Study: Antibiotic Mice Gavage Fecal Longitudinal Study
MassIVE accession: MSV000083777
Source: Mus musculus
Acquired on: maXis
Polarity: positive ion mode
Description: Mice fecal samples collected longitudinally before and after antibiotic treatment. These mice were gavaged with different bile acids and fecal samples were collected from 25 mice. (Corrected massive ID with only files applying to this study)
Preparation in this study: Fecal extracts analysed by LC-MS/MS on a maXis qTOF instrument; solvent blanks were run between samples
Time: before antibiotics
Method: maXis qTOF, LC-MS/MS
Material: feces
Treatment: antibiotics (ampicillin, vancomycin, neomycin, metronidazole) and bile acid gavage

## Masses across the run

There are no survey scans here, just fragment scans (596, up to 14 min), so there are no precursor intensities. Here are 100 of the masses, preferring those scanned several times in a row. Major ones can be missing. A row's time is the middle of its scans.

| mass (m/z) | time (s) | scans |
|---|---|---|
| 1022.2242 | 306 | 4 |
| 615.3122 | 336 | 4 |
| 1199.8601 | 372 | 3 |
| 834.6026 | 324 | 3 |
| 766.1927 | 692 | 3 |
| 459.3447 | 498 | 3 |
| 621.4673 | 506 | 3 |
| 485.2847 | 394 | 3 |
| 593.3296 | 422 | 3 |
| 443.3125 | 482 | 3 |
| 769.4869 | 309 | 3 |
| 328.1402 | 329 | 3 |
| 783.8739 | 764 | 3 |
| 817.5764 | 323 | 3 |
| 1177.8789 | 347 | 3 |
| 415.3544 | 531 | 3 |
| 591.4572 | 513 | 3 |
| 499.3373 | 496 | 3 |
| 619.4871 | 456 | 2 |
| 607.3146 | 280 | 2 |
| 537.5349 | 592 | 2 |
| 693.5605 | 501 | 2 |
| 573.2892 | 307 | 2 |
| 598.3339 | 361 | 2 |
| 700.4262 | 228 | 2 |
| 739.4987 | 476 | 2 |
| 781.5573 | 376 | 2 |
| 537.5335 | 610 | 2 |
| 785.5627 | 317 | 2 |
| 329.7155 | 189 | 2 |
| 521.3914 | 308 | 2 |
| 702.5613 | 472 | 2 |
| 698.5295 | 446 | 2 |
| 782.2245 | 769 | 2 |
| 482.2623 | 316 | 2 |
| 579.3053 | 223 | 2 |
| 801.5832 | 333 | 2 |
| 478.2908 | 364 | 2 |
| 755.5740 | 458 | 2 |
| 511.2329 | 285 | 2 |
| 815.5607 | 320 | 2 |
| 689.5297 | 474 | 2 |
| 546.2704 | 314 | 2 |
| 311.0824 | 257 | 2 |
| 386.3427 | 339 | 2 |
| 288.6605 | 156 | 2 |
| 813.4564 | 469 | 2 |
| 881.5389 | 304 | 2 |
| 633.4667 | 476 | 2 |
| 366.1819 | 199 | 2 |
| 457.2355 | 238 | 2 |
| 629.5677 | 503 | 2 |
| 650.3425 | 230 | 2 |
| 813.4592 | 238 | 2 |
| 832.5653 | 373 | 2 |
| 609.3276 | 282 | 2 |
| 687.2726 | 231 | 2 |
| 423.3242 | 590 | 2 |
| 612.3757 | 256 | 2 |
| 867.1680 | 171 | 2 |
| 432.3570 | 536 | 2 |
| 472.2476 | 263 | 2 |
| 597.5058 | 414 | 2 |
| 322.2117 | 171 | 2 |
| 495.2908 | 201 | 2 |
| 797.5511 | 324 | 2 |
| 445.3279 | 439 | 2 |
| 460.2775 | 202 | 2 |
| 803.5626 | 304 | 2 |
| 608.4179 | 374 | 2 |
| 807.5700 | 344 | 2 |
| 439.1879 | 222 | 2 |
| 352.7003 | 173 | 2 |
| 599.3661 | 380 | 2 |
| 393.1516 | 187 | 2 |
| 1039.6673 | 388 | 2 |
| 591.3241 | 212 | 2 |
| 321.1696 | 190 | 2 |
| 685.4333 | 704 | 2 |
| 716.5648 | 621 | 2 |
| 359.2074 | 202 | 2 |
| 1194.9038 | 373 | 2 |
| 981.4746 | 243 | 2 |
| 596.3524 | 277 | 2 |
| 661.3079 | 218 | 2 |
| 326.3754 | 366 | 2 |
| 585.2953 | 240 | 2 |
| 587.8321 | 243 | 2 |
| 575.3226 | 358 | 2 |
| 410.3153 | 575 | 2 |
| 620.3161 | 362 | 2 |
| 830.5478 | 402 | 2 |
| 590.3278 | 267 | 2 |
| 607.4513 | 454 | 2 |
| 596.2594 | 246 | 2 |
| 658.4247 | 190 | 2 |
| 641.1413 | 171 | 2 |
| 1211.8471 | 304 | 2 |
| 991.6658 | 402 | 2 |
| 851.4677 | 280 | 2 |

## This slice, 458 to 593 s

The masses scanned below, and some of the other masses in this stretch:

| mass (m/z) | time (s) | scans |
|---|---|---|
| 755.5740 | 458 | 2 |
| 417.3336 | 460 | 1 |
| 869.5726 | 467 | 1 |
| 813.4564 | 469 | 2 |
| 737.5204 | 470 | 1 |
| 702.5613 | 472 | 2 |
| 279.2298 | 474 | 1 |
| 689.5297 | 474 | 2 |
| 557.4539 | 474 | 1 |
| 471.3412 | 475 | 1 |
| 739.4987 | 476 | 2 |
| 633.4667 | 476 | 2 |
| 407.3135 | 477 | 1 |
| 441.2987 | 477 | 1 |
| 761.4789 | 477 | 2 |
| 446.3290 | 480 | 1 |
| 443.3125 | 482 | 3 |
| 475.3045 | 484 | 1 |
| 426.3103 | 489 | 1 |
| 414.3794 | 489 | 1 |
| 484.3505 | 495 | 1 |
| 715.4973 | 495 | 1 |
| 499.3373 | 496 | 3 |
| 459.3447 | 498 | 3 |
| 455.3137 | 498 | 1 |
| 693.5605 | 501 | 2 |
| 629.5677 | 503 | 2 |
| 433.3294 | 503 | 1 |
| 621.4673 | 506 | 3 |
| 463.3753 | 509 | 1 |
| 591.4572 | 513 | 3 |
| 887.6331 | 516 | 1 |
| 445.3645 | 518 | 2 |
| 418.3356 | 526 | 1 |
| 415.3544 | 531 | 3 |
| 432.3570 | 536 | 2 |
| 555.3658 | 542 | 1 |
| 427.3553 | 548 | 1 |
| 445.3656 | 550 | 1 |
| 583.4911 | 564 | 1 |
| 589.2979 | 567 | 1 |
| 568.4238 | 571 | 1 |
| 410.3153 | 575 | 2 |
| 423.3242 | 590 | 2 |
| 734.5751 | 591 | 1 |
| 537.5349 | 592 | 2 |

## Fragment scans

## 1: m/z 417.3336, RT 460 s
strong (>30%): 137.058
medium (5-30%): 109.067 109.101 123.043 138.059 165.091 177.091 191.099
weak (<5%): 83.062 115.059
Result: Ion formula probably C27H45O3+.
Annotated peaks: 109.101 = C8H13+; 123.043 = C7H7O2+; 137.058 = C8H9O2+; 165.091 = C10H13O2+; 177.091 = C11H13O2+

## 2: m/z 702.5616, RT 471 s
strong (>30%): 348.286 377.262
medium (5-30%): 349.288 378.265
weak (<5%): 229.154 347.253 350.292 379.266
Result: Ion formula probably C43H76NO6+. A better scan would help confirm this.

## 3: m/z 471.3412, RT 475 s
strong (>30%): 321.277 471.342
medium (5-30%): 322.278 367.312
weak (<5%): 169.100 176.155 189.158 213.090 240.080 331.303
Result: Ion formula probably C28H48NaO4+.
Candidates for C28H48O4 [M+Na]+, with the chance of each: 0.14 Cc1c(O)cc2c(c1C)OC(C)(CCCC(C)CCCC(C)(O)CCCC(C)(C)O)CC2 (in silico); 0.86 not listed
Annotated peaks: 331.303 = C23H39O+ (loss of C5H9NaO3); 471.342 = C28H48NaO4+ (precursor)

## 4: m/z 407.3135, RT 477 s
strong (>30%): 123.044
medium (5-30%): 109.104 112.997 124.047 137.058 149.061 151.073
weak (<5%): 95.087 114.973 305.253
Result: Ion formula probably C25H43O4+. Another ion of the same compound would help confirm this.
Annotated peaks: 123.044 = C7H7O2+; 149.061 = C9H9O2+

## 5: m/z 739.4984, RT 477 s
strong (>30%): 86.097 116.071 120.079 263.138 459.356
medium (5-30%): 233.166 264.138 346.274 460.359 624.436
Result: Ion C42H67N4O7+, likely [M+H]+ of C42H66N4O7; structure open. Class: Carboxylic acids and derivatives.
Annotated peaks: 86.097 = C5H12N+; 116.071 = C5H10NO2+; 233.166 = C14H21N2O+; 263.138 = C14H19N2O3+; 264.138 = C18H18NO+; 346.274 = C22H36NO2+; 624.436 = C37H58N3O5+ (loss of C5H9NO2)

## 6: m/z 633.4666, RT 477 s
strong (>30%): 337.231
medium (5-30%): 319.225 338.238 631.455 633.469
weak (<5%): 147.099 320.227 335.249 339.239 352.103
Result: Ion formula probably C36H66NaO7+. A better scan would help confirm this. Some main peaks are unassigned, so the spectrum may be mixed.

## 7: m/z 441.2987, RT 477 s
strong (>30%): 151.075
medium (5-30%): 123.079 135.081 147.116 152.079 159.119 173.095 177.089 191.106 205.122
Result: [M+H]+ of C28H40O4; a weak lead is 13'-carboxy-gamma-tocotrienol, CC(=CCCC(C)=CCCC1(C)CCc2cc(O)c(C)c(C)c2O1)CCC=C(C)C(=O)O or something close to it. Class: Prenol lipids.
Candidates for C28H40O4 [M+H]+, with the chance of each: 0.41 13'-carboxy-gamma-tocotrienol, CC(=CCCC(C)=CCCC1(C)CCc2cc(O)c(C)c(C)c2O1)CCC=C(C)C(=O)O; 0.05 CC(=CCCC(C)=CCCC1(C)CCc2c(C)c(O)cc(C)c2O1)CCC=C(C)C(=O)O; 0.54 not listed
Annotated peaks: 135.081 = C9H11O+; 147.116 = C11H15+; 151.075 = C9H11O2+; 173.095 = C12H13O+; 191.106 = C12H15O2+; 205.122 = C13H17O2+

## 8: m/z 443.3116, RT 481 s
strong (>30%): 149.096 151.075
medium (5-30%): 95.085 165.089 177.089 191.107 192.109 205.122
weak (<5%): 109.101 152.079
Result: [M+H]+ of C28H42O4; a weak lead is CC(=CCCC1(C)CCc2c(C)c(O)cc(C)c2O1)CCC=C(C)CCCC(C)C(=O)O or something close to it. Class: Prenol lipids.
Candidates for C28H42O4 [M+H]+, with the chance of each: 0.08 CC(=CCCC1(C)CCc2c(C)c(O)cc(C)c2O1)CCC=C(C)CCCC(C)C(=O)O; 0.08 COc1cc(C)c2c(c1)CCC(C)(CCC=C(C)CCC=C(C)CCCC(C)C(=O)O)O2; 0.07 CC(=CCCC1(C)CCc2cc(O)c(C)c(C)c2O1)CCC=C(C)CCCC(C)C(=O)O (in silico); 0.04 COC(=O)C(C)CCCC(C)=CCCC(C)=CCCC1(C)CCc2cc(O)cc(C)c2O1; 0.73 not listed
Annotated peaks: 95.085 = C7H11+; 109.101 = C8H13+; 149.096 = C10H13O+; 151.075 = C9H11O2+; 191.107 = C12H15O2+; 205.122 = C13H17O2+

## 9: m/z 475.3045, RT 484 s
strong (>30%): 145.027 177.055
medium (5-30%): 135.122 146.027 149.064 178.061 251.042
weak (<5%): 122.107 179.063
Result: [M+H]+ of C28H42O6; a weak lead is COc1cc(C=CC(=O)OCCCCCCCCC=CCCCCCCCC(=O)O)ccc1O or something close to it.
Candidates for C28H42O6 [M+H]+, with the chance of each: 0.24 COc1cc(C=CC(=O)OCCCCCCCCC=CCCCCCCCC(=O)O)ccc1O; 0.12 COC(=O)C=CCCCCCCCCCCCCCCOC(=O)C=Cc1ccc(O)c(OC)c1; 0.07 CCCCCCC(CC=CCCCCCCCC(=O)O)OC(=O)C=Cc1ccc(O)c(OC)c1; 0.57 not listed
Annotated peaks: 145.027 = C9H5O2+; 177.055 = C10H9O3+

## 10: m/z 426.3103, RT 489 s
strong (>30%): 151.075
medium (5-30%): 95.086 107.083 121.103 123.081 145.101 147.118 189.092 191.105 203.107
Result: Low-mass fragments fit 121.103 C9H13+, 95.086 C7H11+.

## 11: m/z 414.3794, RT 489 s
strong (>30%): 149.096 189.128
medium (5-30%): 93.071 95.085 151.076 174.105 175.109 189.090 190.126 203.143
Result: [M+H-H2O]+ of C29H50O2; a weak lead is alpha-Tocopherol, Cc1c(C)c2c(c(C)c1O)CCC(C)(CCCC(C)CCCC(C)CCCC(C)C)O2 or something close to it. The selected precursor is its M+1 isotope peak.

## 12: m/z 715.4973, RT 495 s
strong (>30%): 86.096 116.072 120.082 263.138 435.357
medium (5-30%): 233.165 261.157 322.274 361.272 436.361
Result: Ion C40H67N4O7+, likely [M+H]+ of C40H66N4O7; structure open. Class: Polypeptides.
Annotated peaks: 86.096 = C5H12N+; 116.072 = C5H10NO2+; 233.165 = C14H21N2O+; 261.157 = C10H21N4O4+; 263.138 = C14H19N2O3+; 322.274 = C20H36NO2+

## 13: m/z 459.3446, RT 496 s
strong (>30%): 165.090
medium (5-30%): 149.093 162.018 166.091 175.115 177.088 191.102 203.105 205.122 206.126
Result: The ion is C29H47O4+. A better scan would help confirm this.
Annotated peaks: 165.090 = C10H13O2+; 203.105 = C13H15O2+; 205.122 = C13H17O2+

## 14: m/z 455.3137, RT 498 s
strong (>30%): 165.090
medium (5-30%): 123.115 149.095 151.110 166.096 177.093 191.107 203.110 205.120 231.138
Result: Ion formula probably C29H43O4+.
Candidates for C29H42O4 [M+H]+, with the chance of each: 0.34 13'-carboxy-alpha-tocotrienol, CC(=CCCC(C)=CCCC1(C)CCc2c(C)c(O)c(C)c(C)c2O1)CCC=C(C)C(=O)O; 0.66 not listed
Annotated peaks: 149.095 = C10H13O+; 165.090 = C10H13O2+; 191.107 = C12H15O2+; 231.138 = C15H19O2+

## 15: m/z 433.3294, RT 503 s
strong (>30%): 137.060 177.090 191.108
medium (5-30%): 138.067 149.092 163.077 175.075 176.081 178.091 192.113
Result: [M+H]+ of C27H44O4; a weak lead is Cc1cc(O)cc2c1OC(C)(CCCC(C)CCCC(C)CCCC(C)C(=O)O)CC2 or something close to it. Class: Prenol lipids.
Annotated peaks: 137.060 = C8H9O2+; 163.077 = C10H11O2+; 175.075 = C11H11O2+; 177.090 = C11H13O2+; 191.108 = C12H15O2+

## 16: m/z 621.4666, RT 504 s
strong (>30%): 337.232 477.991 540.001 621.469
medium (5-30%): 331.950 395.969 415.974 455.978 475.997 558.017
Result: Ion formula probably C35H66NaO7+. A better scan would help confirm this. Some main peaks are unassigned, so the spectrum may be mixed.

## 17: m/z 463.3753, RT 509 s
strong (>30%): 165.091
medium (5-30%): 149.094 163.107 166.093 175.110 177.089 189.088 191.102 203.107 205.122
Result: Ion C29H51O4+, likely [M+H]+ of C29H50O4; structure open. A better scan would help confirm this.
Candidates for C29H50O4 [M+H]+, with the chance of each: 0.05 Cc1c(C)c2c(c(C)c1O)CCC(C)(CCC(O)C(C)(O)CCCC(C)CCCC(C)C)O2 (in silico); 0.03 Cc1c(C)c2c(c(C)c1O)CCC(C)(CCCC(C)CCCC(C)(O)CCCC(C)(C)O)O2; 0.03 Cc1c(C)c2c(c(C)c1O)CCC(C)(CCCC(C)CC(O)CC(C)CCCC(C)(C)O)O2; 0.89 not listed
Annotated peaks: 165.091 = C10H13O2+; 203.107 = C13H15O2+; 205.122 = C13H17O2+

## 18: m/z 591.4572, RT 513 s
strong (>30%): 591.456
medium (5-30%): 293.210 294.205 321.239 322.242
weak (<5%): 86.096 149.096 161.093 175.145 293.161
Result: Ion formula probably C34H64NaO6+. A better scan would help confirm this.
Annotated peaks: 149.096 = C10H13O+; 161.093 = C9H14NaO+; 591.456 = C34H64NaO6+ (precursor)

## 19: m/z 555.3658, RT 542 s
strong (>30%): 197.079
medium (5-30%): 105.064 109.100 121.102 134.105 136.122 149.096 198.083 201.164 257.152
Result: Low-mass fragments fit 121.102 C9H13+, 105.064 C3H9N2O2+.

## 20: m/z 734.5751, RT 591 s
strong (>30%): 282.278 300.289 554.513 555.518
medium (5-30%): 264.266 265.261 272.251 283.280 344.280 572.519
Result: Ion C40H80NO10+, likely [M+H]+ of C40H79NO10; structure open. Class: Sphingolipids.
Annotated peaks: 264.266 = C18H34N+; 282.278 = C18H36NO+; 300.289 = C18H38NO2+; 344.280 = C19H38NO4+; 554.513 = C34H68NO4+ (loss of C6H12O6); 555.518 = C38H67O2+

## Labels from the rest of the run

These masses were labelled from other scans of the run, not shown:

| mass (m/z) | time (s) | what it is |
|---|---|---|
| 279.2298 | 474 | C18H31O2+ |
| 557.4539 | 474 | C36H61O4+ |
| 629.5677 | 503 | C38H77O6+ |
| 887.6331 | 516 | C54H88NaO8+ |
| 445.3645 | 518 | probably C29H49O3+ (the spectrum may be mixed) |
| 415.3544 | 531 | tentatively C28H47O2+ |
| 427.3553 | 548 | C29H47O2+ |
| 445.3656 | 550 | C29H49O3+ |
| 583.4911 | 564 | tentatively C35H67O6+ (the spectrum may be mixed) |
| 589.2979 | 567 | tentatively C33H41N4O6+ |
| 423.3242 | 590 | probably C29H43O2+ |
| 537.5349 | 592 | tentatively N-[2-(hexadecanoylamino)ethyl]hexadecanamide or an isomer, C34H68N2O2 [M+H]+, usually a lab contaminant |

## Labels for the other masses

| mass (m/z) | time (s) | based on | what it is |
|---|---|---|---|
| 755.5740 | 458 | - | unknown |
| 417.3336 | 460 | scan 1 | tentatively C27H45O3+ |
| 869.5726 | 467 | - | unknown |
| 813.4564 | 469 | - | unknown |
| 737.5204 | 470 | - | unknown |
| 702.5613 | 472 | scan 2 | tentatively C43H76NO6+ |
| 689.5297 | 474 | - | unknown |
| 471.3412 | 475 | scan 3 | tentatively C28H48NaO4+ |
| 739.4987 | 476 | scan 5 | probably C42H66N4O7 [M+H]+ |
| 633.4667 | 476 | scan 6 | tentatively C36H66NaO7+ (the spectrum may be mixed) |
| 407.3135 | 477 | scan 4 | tentatively C25H43O4+ |
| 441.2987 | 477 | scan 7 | tentatively 13'-carboxy-gamma-tocotrienol or an isomer, C28H40O4 [M+H]+ |
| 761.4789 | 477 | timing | probably [M+Na]+ of the molecule that gives 739.4987 (C42H66N4O7) |
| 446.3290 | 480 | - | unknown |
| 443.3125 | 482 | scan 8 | tentatively CC(=CCCC1(C)CCc2c(C)c(O)cc(C)c2O1)CCC=C(C)CCCC(C)C(=O)O or an isomer, C28H42O4 [M+H]+ |
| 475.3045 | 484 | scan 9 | tentatively COc1cc(C=CC(=O)OCCCCCCCCC=CCCCCCCCC(=O)O)ccc1O or an isomer, C28H42O6 [M+H]+ |
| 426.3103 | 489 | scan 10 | unknown |
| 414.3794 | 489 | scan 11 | perhaps an isotope peak of C29H49O+ |
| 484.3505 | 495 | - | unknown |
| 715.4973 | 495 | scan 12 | probably C40H66N4O7 [M+H]+ |
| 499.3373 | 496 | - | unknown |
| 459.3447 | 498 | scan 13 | probably C29H47O4+ |
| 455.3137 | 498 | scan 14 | tentatively C29H43O4+ |
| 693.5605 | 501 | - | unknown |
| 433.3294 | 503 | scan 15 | tentatively Cc1cc(O)cc2c1OC(C)(CCCC(C)CCCC(C)CCCC(C)C(=O)O)CC2 or an isomer, C27H44O4 [M+H]+ |
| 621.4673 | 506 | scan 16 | tentatively C35H66NaO7+ (the spectrum may be mixed) |
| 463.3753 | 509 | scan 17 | probably C29H50O4 [M+H]+ |
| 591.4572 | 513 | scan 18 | tentatively C34H64NaO6+ |
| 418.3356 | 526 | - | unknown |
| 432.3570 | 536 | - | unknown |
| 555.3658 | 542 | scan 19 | unknown |
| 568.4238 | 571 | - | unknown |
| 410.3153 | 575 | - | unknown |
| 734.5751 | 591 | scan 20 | probably C40H79NO10 [M+H]+ |

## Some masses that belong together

- At 476 s, 2 masses probably come from one molecule, C42H66N4O7: 739.4987 [M+H]+ and 761.4789 [M+Na]+.